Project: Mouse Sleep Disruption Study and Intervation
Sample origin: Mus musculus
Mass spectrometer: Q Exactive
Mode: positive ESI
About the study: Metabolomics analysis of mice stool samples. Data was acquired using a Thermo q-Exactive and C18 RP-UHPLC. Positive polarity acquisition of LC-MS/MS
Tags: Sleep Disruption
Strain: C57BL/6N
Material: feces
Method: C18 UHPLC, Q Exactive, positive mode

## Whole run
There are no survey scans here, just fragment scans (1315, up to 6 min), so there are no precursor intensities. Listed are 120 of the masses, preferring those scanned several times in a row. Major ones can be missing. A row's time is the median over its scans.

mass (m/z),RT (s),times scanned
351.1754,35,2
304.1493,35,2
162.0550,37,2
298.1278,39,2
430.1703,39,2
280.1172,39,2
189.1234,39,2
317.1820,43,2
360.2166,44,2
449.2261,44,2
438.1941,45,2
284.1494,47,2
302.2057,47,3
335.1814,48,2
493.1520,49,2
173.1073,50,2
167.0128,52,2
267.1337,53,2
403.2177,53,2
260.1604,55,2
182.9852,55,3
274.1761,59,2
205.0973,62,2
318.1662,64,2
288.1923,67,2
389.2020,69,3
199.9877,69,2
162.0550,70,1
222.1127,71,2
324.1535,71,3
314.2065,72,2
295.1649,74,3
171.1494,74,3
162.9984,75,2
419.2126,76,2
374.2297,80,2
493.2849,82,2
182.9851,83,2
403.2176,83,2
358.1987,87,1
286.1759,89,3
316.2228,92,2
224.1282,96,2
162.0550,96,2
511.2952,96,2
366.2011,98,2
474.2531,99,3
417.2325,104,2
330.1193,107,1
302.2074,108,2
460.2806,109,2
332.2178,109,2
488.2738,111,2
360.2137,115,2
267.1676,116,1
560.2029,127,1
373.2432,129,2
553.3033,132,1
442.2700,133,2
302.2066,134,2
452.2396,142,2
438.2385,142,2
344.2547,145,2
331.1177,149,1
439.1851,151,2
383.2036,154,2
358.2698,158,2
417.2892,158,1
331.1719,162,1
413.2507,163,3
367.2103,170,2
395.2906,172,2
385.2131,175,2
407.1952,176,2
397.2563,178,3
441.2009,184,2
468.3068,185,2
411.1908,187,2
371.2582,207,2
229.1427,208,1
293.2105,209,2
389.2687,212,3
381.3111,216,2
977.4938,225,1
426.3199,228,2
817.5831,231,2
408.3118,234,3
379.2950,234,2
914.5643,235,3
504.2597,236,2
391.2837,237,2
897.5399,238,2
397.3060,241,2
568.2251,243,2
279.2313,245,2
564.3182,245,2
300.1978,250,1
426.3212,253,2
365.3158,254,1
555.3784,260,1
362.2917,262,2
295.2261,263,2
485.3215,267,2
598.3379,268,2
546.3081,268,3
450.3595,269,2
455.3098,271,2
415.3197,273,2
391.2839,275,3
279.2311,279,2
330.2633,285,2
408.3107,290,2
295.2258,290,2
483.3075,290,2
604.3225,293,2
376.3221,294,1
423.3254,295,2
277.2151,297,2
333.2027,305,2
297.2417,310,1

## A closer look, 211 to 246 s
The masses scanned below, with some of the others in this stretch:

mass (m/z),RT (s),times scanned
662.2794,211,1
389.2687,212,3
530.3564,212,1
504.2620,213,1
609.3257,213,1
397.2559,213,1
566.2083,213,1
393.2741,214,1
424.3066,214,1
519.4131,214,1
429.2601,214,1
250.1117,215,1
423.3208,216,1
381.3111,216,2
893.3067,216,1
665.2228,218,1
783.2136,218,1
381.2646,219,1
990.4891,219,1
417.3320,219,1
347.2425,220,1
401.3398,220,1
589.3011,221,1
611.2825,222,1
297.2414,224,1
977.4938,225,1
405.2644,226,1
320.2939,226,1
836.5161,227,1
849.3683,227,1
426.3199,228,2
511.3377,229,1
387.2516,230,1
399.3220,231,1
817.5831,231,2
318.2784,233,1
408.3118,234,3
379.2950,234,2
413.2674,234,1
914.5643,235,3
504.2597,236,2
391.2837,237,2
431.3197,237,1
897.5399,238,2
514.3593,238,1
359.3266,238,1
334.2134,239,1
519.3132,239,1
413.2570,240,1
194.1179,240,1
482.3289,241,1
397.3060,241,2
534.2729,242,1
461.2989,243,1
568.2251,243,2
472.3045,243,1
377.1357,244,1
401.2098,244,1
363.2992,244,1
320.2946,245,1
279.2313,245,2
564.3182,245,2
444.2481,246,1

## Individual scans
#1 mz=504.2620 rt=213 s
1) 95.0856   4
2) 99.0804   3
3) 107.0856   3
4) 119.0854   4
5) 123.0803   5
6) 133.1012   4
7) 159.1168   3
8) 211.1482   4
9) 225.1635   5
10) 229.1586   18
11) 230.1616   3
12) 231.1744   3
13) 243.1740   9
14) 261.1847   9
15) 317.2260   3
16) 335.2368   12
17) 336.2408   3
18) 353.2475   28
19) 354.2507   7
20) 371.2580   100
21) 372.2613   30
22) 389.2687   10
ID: Composition C24H42NO8S+; not identified further.

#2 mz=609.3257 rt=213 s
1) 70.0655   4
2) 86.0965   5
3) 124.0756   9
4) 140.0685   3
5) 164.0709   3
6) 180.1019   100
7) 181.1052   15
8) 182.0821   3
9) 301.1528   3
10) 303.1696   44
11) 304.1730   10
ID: Best ion formula, uncertain: C33H45N4O7+.
Peak formulas, by exact mass: 70.0655 = C4H8N+ | 86.0965 = C5H12N+ | 124.0756 = C7H10NO+ | 180.1019 = C10H14NO2+ | 303.1696 = C17H23N2O3+

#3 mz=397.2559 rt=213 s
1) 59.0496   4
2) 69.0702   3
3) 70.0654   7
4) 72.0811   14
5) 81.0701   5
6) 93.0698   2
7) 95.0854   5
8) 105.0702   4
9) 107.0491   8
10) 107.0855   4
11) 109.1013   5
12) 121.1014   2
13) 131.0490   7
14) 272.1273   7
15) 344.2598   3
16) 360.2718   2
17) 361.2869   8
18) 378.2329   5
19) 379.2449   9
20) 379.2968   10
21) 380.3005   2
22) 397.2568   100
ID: Precursor loses H2O to 379.2449. Low-mass fragments fit 121.1014 C9H13+, 109.1013 C8H13+, 107.0855 C8H11+, 105.0702 C8H9+, 95.0854 C7H11+, 93.0698 C7H9+, 81.0701 C6H9+, 72.0811 C4H10N+, 70.0654 C4H8N+, 69.0702 C5H9+, 59.0496 C3H7O+. No confident formula. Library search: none.

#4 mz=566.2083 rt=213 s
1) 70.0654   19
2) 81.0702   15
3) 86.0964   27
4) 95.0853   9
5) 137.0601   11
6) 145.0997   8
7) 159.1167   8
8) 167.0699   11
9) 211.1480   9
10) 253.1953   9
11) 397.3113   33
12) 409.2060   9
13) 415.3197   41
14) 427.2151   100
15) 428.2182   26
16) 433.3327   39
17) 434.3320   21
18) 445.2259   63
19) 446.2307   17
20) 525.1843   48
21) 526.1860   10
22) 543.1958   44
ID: Low-mass fragments fit 159.1167 C12H15+, 95.0853 C7H11+, 86.0964 C5H12N+, 81.0702 C6H9+, 70.0654 C4H8N+. No confident formula. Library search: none.

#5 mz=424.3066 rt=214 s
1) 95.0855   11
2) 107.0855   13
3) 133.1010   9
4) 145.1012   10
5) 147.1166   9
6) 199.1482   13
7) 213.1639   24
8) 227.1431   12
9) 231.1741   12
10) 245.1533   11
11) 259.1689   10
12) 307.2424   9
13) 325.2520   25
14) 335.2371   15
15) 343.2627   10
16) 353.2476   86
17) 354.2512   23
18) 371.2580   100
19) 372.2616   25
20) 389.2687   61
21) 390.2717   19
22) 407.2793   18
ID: Likely 3-alpha-7-beta-12-keto, CC(CCC(=O)O)C1CCC2C3C(O)CC4CC(O)CCC4(C)C3CC(=O)C12C (C24H38O5, [M+NH4]+).
Possible structures for C24H38O5 [M+NH4]+ (probability): 0.71 3-alpha-7-beta-12-keto, CC(CCC(=O)O)C1CCC2C3C(O)CC4CC(O)CCC4(C)C3CC(=O)C12C | 0.08 CC(CCC(=O)O)C1CCC2C3CCC4CC(O)CCC4(C)C3C(O)C(=O)C12C | 0.07 3alpha,9alpha-Dihydroxy-11-oxo-5beta-cholan-24-oic Acid, CC(CCC(=O)O)C1CCC2C3CCC4CC(O)CCC4(C)C3(O)C(=O)CC12C | 0.05 CC(CCC(=O)O)C1CC(=O)C2C3CCC4CC(O)CCC4(C)C3CC(O)C12C | 0.09 not listed
Peak formulas, by exact mass: 95.0855 = C7H11+ | 107.0855 = C8H11+ | 133.1010 = C10H13+ | 145.1012 = C11H13+ | 147.1166 = C11H15+ | 199.1482 = C15H19+ | 213.1639 = C16H21+ | 227.1431 = C16H19O+ | 231.1741 = C16H23O+ (loss of C8H19NO4) | 307.2424 = C23H31+ | 325.2520 = C23H33O+ | 335.2371 = C24H31O+ | 343.2627 = C23H35O2+ | 353.2476 = C24H33O2+ | 371.2580 = C24H35O3+ (loss of 2 H2O + NH3) | 389.2687 = C24H37O4+ (loss of H2O + NH3) | 407.2793 = C24H39O5+ (loss of NH3)

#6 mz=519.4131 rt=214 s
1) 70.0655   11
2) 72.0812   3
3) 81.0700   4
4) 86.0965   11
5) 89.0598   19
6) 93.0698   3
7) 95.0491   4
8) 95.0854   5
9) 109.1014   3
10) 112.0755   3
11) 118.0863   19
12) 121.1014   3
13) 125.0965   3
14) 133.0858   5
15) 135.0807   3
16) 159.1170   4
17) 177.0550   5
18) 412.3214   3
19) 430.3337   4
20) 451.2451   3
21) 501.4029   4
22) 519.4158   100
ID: Likely formula C31H54N2O4 ([M+H]+, ion C31H55N2O4+). This scan alone may not settle the call.
Peak formulas, by exact mass: 70.0655 = C4H8N+ | 72.0812 = C4H10N+ | 81.0700 = C6H9+ | 86.0965 = C5H12N+ | 93.0698 = C7H9+ | 95.0491 = C6H7O+ | 95.0854 = C7H11+ | 109.1014 = C8H13+ | 112.0755 = C6H10NO+ | 118.0863 = C5H12NO2+ | 121.1014 = C9H13+ | 125.0965 = C8H13O+ | 135.0807 = C9H11O+ | 159.1170 = C12H15+ | 177.0550 = C10H9O3+ | 501.4029 = C31H53N2O3+ (loss of H2O) | 519.4158 = precursor

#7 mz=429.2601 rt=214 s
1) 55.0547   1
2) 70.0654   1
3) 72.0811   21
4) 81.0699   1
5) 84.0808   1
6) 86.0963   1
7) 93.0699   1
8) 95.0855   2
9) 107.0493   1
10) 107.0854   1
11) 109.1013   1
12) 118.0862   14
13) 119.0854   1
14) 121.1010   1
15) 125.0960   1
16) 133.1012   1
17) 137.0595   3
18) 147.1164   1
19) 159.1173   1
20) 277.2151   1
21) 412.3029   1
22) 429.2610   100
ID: Comes out with scan 5, and together they fit one molecule, C24H38O5, as [M+NH4]+ there and [M+Na]+ here. The ion is then C24H38NaO5+.

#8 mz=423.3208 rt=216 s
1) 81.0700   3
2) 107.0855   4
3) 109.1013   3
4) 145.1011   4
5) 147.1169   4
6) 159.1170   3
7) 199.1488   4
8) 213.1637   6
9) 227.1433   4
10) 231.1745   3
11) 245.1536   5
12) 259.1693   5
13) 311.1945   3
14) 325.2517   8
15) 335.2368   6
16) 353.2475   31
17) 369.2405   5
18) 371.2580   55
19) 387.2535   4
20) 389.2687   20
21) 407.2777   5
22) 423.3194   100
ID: Best ion formula, uncertain: C24H43N2O4+. Another ion of the same compound would help confirm this. Some main peaks are unassigned, so the spectrum may be mixed.

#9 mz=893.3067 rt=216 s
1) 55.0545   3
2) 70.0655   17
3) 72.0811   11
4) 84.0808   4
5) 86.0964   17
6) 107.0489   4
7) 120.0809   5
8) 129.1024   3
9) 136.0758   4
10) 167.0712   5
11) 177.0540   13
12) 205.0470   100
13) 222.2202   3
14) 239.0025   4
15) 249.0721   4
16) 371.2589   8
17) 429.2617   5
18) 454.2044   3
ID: Low-mass fragments fit 86.0964 C5H12N+, 72.0811 C4H10N+, 70.0655 C4H8N+. No confident formula. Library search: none.

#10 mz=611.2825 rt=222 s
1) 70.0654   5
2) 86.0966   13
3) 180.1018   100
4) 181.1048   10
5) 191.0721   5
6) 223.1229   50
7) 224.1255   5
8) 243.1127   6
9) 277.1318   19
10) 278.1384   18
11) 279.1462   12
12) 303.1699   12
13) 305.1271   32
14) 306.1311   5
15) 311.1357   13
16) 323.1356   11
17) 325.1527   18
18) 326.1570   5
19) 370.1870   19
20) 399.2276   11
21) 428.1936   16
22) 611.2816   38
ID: Likely formula C33H40N4O6 ([M+Na]+, ion C33H40N4NaO6+). Class: Tetrapyrroles and derivatives. Another ion of the same compound would help confirm this.
Peak formulas, by exact mass: 70.0654 = C4H8N+ | 86.0966 = C5H12N+ | 180.1018 = C10H14NO2+ | 223.1229 = C15H15N2+ | 278.1384 = C15H20NO4+ | 370.1870 = C22H25N3NaO+ | 428.1936 = C24H27N3NaO3+ (loss of C9H13NO3) | 611.2816 = precursor

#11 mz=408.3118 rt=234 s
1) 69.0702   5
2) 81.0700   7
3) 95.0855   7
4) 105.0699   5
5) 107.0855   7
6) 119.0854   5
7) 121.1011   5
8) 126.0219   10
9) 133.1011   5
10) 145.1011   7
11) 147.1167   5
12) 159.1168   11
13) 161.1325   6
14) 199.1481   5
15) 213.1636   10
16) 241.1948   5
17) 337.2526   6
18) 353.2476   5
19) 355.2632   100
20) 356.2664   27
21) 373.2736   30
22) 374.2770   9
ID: Tentatively 7alpha-hydroxy-3-oxo-5beta-cholan-24-oate, CC(CCC(=O)O)C1CCC2C3C(O)CC4CC(=O)CCC4(C)C3CCC12C or a related isomer (C24H38O4, [M+NH4]+).
Peak formulas, by exact mass: 69.0702 = C5H9+ | 81.0700 = C6H9+ | 95.0855 = C7H11+ | 105.0699 = C8H9+ | 107.0855 = C8H11+ | 119.0854 = C9H11+ | 121.1011 = C9H13+ | 133.1011 = C10H13+ | 145.1011 = C11H13+ | 147.1167 = C11H15+ | 159.1168 = C12H15+ | 161.1325 = C12H17+ | 199.1481 = C15H19+ | 213.1636 = C16H21+ | 337.2526 = C24H33O+ | 355.2632 = C24H35O2+ (loss of 2 H2O + NH3) | 373.2736 = C24H37O3+ (loss of H2O + NH3)

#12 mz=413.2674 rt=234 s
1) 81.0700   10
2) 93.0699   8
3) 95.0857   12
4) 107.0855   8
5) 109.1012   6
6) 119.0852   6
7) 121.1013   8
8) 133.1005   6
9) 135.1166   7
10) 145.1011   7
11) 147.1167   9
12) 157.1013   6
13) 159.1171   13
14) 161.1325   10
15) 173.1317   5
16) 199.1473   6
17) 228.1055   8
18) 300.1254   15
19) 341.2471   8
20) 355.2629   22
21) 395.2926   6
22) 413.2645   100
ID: Comes out with scan 11, and together they fit one molecule, C24H38O4, as [M+NH4]+ there and [M+Na]+ here. Going by this scan only: Low-mass fragments fit 161.1325 C12H17+, 159.1171 C12H15+, 157.1013 C12H13+, 147.1167 C11H15+, 145.1011 C11H13+, 135.1166 C10H15+, 133.1005 C10H13+, 121.1013 C9H13+, 119.0852 C9H11+, 109.1012 C8H13+, 107.0855 C8H11+, 95.0857 C7H11+, 93.0699 C7H9+, 81.0700 C6H9+. No confident formula. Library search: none.

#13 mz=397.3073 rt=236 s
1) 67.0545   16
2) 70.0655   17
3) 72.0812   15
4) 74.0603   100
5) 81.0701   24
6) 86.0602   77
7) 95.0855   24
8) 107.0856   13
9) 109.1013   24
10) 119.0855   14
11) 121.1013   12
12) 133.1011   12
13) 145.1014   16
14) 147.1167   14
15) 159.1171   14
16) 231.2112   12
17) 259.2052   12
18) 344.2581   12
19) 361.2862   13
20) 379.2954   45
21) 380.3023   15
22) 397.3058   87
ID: Likely formula C22H40N2O4 ([M+H]+, ion C22H41N2O4+).
Peak formulas, by exact mass: 67.0545 = C5H7+ | 70.0655 = C4H8N+ | 72.0812 = C4H10N+ | 74.0603 = C3H8NO+ | 81.0701 = C6H9+ | 86.0602 = C4H8NO+ | 95.0855 = C7H11+ | 107.0856 = C8H11+ | 109.1013 = C8H13+ | 119.0855 = C9H11+ | 121.1013 = C9H13+ | 133.1011 = C10H13+ | 145.1014 = C11H13+ | 147.1167 = C11H15+ | 159.1171 = C12H15+ | 231.2112 = C17H27+ (loss of C5H14N2O4) | 344.2581 = C22H34NO2+ (loss of 2 H2O + NH3) | 361.2862 = C22H37N2O2+ (loss of 2 H2O) | 379.2954 = C22H39N2O3+ (loss of H2O) | 380.3023 = C22H40N2O3+• | 397.3058 = precursor

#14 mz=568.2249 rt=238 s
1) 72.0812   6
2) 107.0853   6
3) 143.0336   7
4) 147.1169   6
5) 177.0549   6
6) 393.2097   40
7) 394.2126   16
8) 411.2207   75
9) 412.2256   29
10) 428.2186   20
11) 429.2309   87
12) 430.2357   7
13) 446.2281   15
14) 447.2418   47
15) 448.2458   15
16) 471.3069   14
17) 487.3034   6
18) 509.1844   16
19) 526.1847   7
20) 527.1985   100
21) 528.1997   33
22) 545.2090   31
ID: Low-mass fragments fit 147.1169 C11H15+, 107.0853 C8H11+, 72.0812 C4H10N+. No confident formula. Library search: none.

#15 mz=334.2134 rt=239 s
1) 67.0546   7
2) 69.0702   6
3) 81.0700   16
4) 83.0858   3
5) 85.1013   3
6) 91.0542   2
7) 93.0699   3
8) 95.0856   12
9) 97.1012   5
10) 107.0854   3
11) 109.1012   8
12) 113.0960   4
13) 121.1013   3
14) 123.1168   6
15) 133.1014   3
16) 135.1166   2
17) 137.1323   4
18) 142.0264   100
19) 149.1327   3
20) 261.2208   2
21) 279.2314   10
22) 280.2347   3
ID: Best ion formula, uncertain: C18H28N3O3+. The call may need more than this one scan. Some main peaks are unassigned, so the spectrum may be mixed.

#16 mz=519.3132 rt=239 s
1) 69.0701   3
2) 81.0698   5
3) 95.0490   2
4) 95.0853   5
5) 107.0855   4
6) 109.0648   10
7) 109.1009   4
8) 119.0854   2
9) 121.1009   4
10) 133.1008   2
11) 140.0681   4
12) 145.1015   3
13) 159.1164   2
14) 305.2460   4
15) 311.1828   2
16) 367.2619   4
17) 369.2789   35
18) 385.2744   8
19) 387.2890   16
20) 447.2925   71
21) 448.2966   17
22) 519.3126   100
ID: Likely formula C24H48O10 ([M+Na]+, ion C24H48NaO10+). Another ion of the same compound would help confirm this.
Peak formulas, by exact mass: 69.0701 = C5H9+ | 81.0698 = C6H9+ | 95.0853 = C7H11+ | 107.0855 = C8H11+ | 109.0648 = C7H9O+ | 109.1009 = C8H13+ | 121.1009 = C9H13+ | 145.1015 = C11H13+ | 305.2460 = C18H34NaO2+ | 519.3126 = precursor

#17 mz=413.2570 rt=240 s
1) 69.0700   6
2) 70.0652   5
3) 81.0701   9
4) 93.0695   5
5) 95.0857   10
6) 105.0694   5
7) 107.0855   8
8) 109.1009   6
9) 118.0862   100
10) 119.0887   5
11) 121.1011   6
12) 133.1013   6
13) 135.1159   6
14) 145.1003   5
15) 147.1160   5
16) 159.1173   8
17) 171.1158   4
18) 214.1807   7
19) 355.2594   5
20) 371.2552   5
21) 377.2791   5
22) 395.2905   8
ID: Low-mass fragments fit 159.1173 C12H15+, 133.1013 C10H13+, 121.1011 C9H13+, 118.0862 C5H12NO2+, 109.1009 C8H13+, 107.0855 C8H11+, 105.0694 C8H9+, 95.0857 C7H11+, 93.0695 C7H9+, 81.0701 C6H9+, 69.0700 C5H9+. No confident formula. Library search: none.

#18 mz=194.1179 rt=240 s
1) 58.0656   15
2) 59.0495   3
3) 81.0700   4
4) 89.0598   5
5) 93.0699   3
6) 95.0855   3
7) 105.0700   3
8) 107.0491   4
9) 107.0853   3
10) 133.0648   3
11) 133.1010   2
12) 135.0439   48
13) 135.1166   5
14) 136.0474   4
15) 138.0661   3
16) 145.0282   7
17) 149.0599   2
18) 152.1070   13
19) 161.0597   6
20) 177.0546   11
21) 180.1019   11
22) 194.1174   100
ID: Likely formula C11H15NO2 ([M+H]+, ion C11H16NO2+).
Possible structures (probability): 0.06 (4-carboxyphenyl)methyl-trimethylazanium, C[N+](C)(C)Cc1ccc(C(=O)O)cc1 as [M]+ | 0.05 3,4-Methylenedioxy-N-methylamphetamine (MDMA), CNC(C)Cc1ccc2c(c1)OCO2 as [M+H]+ | 0.89 not listed
Peak formulas, by exact mass: 58.0656 = C3H8N+ (loss of C8H8O2) | 59.0495 = C3H7O+ (loss of C8H9NO) | 81.0700 = C6H9+ (loss of C5H7NO2) | 93.0699 = C7H9+ (loss of C4H7NO2) | 95.0855 = C7H11+ (loss of C4H5NO2) | 105.0700 = C8H9+ (loss of C3H7NO2) | 107.0491 = C7H7O+ (loss of C4H9NO) | 107.0853 = C8H11+ (loss of C3H5NO2) | 133.0648 = C9H9O+ (loss of C2H7NO) | 133.1010 = C10H13+ (loss of CH3NO2) | 135.0439 = C8H7O2+ (loss of C3H9N) | 135.1166 = C10H15+ (loss of CHNO2) | 149.0599 = C9H9O2+ (loss of C2H7N) | 152.1070 = C9H14NO+ (loss of C2H2O) | 180.1019 = C10H14NO2+ (loss of CH2) | 194.1174 = precursor

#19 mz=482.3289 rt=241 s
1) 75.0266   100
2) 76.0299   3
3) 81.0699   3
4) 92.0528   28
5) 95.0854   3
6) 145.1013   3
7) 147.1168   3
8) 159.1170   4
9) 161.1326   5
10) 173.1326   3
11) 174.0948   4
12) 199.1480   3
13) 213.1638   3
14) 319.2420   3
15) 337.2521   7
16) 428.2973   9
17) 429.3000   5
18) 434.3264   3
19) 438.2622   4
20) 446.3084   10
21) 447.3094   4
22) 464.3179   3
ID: [M+H]+ of C27H47NO4S; best candidate, uncertain: CSCCNC(=O)CCC(C)C1CCC2C3C(O)C(O)C4CC(O)CCC4(C)C3CCC12C.
Possible structures for C27H47NO4S [M+H]+ (probability): 0.57 CSCCNC(=O)CCC(C)C1CCC2C3C(O)C(O)C4CC(O)CCC4(C)C3CCC12C | 0.17 CSCCNC(=O)CCC(C)C1CCC2C3C(O)CC4CC(O)CCC4(C)C3CC(O)C12C | 0.26 not listed
Peak formulas, by exact mass: 75.0266 = C3H7S+ | 92.0528 = C3H10NS+ | 159.1170 = C12H15+ | 161.1326 = C12H17+ | 337.2521 = C24H33O+ | 428.2973 = C27H42NOS+ (loss of 3 H2O) | 446.3084 = C27H44NO2S+ (loss of 2 H2O)

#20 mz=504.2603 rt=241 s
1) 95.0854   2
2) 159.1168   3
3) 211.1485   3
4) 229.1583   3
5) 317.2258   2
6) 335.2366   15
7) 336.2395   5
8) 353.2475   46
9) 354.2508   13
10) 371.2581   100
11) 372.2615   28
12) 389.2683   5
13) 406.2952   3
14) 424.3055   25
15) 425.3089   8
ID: Best ion formula, uncertain: C24H42NO8S+.

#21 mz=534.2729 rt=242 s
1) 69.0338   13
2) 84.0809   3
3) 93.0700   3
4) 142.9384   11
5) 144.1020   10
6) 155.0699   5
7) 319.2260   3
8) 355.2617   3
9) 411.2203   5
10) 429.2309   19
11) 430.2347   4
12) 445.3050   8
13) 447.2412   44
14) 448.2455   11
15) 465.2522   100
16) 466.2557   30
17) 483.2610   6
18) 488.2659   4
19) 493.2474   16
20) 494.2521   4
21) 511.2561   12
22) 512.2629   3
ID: Formula candidates: C25H44NO9S+ 0.25. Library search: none.

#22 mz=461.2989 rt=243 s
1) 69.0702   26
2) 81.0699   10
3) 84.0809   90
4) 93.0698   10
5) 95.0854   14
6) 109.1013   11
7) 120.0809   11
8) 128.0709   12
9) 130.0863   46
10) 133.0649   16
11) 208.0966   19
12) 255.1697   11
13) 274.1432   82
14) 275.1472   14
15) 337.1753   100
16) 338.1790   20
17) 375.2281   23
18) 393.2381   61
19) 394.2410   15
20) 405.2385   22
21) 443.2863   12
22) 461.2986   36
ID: Likely formula C26H40N2O5 ([M+H]+, ion C26H41N2O5+).
Peak formulas, by exact mass: 69.0702 = C5H9+ | 81.0699 = C6H9+ | 84.0809 = C5H10N+ | 93.0698 = C7H9+ | 95.0854 = C7H11+ | 109.1013 = C8H13+ | 120.0809 = C8H10N+ | 128.0709 = C6H10NO2+ | 130.0863 = C6H12NO2+ | 133.0649 = C9H9O+ | 208.0966 = C11H14NO3+ | 255.1697 = C13H23N2O3+ | 274.1432 = C16H20NO3+ (loss of C10H21NO2) | 337.1753 = C17H25N2O5+ (loss of C9H16) | 375.2281 = C21H31N2O4+ (loss of C5H10O) | 393.2381 = C21H33N2O5+ (loss of C5H8) | 405.2385 = C22H33N2O5+ (loss of C4H8) | 461.2986 = precursor

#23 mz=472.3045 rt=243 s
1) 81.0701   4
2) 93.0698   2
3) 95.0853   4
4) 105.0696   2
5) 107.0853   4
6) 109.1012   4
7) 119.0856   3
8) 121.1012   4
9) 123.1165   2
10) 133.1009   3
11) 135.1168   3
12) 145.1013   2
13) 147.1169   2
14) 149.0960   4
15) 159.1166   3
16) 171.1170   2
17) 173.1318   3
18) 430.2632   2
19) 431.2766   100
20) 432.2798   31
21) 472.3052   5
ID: Best ion formula, uncertain: C28H42NO5+. Another ion of the same compound would help confirm this.
Peak formulas, by exact mass: 81.0701 = C6H9+ | 95.0853 = C7H11+ | 107.0853 = C8H11+ | 431.2766 = C26H39O5+ (loss of C2H3N) | 472.3052 = precursor

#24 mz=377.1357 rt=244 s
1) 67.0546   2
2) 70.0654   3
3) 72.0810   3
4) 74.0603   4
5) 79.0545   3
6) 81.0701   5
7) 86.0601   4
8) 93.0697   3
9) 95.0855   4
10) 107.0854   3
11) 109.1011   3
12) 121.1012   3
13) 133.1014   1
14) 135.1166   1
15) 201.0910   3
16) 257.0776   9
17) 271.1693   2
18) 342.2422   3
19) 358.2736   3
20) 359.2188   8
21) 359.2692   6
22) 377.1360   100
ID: Low-mass fragments fit 135.1166 C10H15+, 133.1014 C10H13+, 121.1012 C9H13+, 109.1011 C8H13+, 107.0854 C8H11+, 95.0855 C7H11+, 93.0697 C7H9+, 86.0601 C4H8NO+, 81.0701 C6H9+, 79.0545 C6H7+, 74.0603 C3H8NO+, 72.0810 C4H10N+, 70.0654 C4H8N+, 67.0546 C5H7+. No confident formula. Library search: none.

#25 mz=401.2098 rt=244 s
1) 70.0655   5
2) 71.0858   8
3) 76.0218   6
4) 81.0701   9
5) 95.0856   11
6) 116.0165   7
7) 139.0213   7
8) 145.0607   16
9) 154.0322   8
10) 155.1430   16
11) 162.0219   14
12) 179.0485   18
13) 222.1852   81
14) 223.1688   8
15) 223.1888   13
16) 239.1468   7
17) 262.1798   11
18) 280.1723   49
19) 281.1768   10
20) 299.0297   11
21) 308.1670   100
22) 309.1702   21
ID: Likely formula C19H32N2O5S ([M+H]+, ion C19H33N2O5S+). Class: Carboxylic acids and derivatives.
Peak formulas, by exact mass: 70.0655 = C4H8N+ | 71.0858 = C5H11+ | 76.0218 = C2H6NS+ | 81.0701 = C6H9+ | 95.0856 = C7H11+ | 116.0165 = C4H6NOS+ | 139.0213 = C7H7OS+ | 145.0607 = C5H9N2O3+ | 154.0322 = C7H8NOS+ | 155.1430 = C10H19O+ | 162.0219 = C5H8NO3S+ | 222.1852 = C14H24NO+ (loss of C5H9NO4S) | 223.1688 = C14H23O2+ (loss of C5H10N2O3S) | 239.1468 = C14H23OS+ (loss of C5H10N2O4) | 262.1798 = C16H24NO2+ (loss of C3H9NO3S) | 280.1723 = C16H26NOS+ (loss of C3H7NO4) | 308.1670 = C17H26NO2S+ (loss of C2H7NO3)

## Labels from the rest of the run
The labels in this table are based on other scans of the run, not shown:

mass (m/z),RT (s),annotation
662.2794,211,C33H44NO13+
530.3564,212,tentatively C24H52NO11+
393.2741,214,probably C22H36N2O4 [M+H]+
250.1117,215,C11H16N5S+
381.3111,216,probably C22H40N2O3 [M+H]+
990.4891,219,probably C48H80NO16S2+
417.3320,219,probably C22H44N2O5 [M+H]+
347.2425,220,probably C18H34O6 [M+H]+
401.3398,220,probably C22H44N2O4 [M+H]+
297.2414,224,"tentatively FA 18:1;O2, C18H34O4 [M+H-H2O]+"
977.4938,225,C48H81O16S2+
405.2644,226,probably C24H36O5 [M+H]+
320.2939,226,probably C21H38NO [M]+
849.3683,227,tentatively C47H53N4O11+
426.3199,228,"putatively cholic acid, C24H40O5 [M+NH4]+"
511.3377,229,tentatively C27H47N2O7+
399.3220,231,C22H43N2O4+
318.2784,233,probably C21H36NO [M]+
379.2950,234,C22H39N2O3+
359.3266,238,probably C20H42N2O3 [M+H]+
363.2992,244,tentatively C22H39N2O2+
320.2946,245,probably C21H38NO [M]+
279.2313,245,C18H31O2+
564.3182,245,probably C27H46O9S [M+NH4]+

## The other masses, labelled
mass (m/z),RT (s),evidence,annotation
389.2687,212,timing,probably [M+H-H2O]+ of the molecule that gives 424.3066 (likely 3-alpha-7-beta-12-keto)
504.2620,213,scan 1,probably C24H42NO8S+
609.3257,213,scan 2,tentatively C33H45N4O7+
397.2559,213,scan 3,unlabelled
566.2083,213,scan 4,unlabelled
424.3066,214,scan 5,"likely 3-alpha-7-beta-12-keto, C24H38O5 [M+NH4]+"
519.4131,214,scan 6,probably C31H54N2O4 [M+H]+
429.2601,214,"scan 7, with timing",probably [M+Na]+ of the molecule that gives 424.3066 (likely 3-alpha-7-beta-12-keto)
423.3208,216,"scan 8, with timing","tentatively C24H43N2O4+ (the spectrum may be mixed), though it may just be [M+Na]+ of the molecule that gives 401.3398 (C22H44N2O4)"
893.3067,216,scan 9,unlabelled
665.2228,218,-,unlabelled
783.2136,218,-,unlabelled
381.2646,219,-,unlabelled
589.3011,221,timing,probably [M+H]+ of the molecule that gives 611.2825 (C33H40N4O6)
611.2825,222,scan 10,probably C33H40N4O6 [M+Na]+
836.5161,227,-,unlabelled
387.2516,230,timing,probably [M+H-H2O]+ of the molecule that gives 405.2644 (C24H36O5)
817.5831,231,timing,probably [2M+H]+ of the molecule that gives 426.3199 (putatively cholic acid)
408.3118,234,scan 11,"tentatively 7alpha-hydroxy-3-oxo-5beta-cholan-24-oate or an isomer, C24H38O4 [M+NH4]+"
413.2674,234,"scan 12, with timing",probably [M+Na]+ of the molecule that gives 408.3118 (tentatively 7alpha-hydroxy-3-oxo-5beta-cholan-24-oate or an isomer)
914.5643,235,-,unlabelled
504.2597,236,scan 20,tentatively C24H42NO8S+
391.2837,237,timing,probably [M+H]+ of the molecule that gives 408.3118 (tentatively 7alpha-hydroxy-3-oxo-5beta-cholan-24-oate or an isomer)
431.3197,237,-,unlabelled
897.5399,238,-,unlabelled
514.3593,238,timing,probably [M+NH4]+ of the molecule that gives 519.3132 (C24H48O10)
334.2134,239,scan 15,tentatively C18H28N3O3+ (the spectrum may be mixed)
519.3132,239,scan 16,probably C24H48O10 [M+Na]+
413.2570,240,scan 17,unlabelled
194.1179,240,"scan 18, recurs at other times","probably C11H15NO2 [M+H]+ (perhaps background, or a peak's tail)"
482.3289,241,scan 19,"tentatively CSCCNC(=O)CCC(C)C1CCC2C3C(O)C(O)C4CC(O)CCC4(C)C3CCC12C, C27H47NO4S [M+H]+"
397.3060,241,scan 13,probably C22H40N2O4 [M+H]+
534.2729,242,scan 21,unlabelled
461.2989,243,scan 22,probably C26H40N2O5 [M+H]+
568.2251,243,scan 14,unlabelled
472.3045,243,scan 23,tentatively C28H42NO5+
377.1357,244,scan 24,unlabelled
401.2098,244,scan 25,probably C19H32N2O5S [M+H]+
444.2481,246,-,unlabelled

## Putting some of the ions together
- At 214 s, 3 masses probably come from one molecule, likely 3-alpha-7-beta-12-keto (C24H38O5): 424.3066 [M+NH4]+, 429.2601 [M+Na]+ and 389.2687 [M+H-H2O]+.
- At 222 s, 2 masses probably come from one molecule, C33H40N4O6: 611.2825 [M+Na]+ and 589.3011 [M+H]+.
- At 226 s, 2 masses probably come from one molecule, C24H36O5: 405.2644 [M+H]+ and 387.2516 [M+H-H2O]+.
- At 228 s, 2 masses probably come from one molecule, putatively cholic acid (C24H40O5): 426.3199 [M+NH4]+ and 817.5831 [2M+H]+.
- At 234 s, 3 masses probably come from one molecule, tentatively 7alpha-hydroxy-3-oxo-5beta-cholan-24-oate or an isomer (C24H38O4): 408.3118 [M+NH4]+, 391.2837 [M+H]+ and 413.2674 [M+Na]+.
- At 239 s, 2 masses probably come from one molecule, C24H48O10: 519.3132 [M+Na]+ and 514.3593 [M+NH4]+.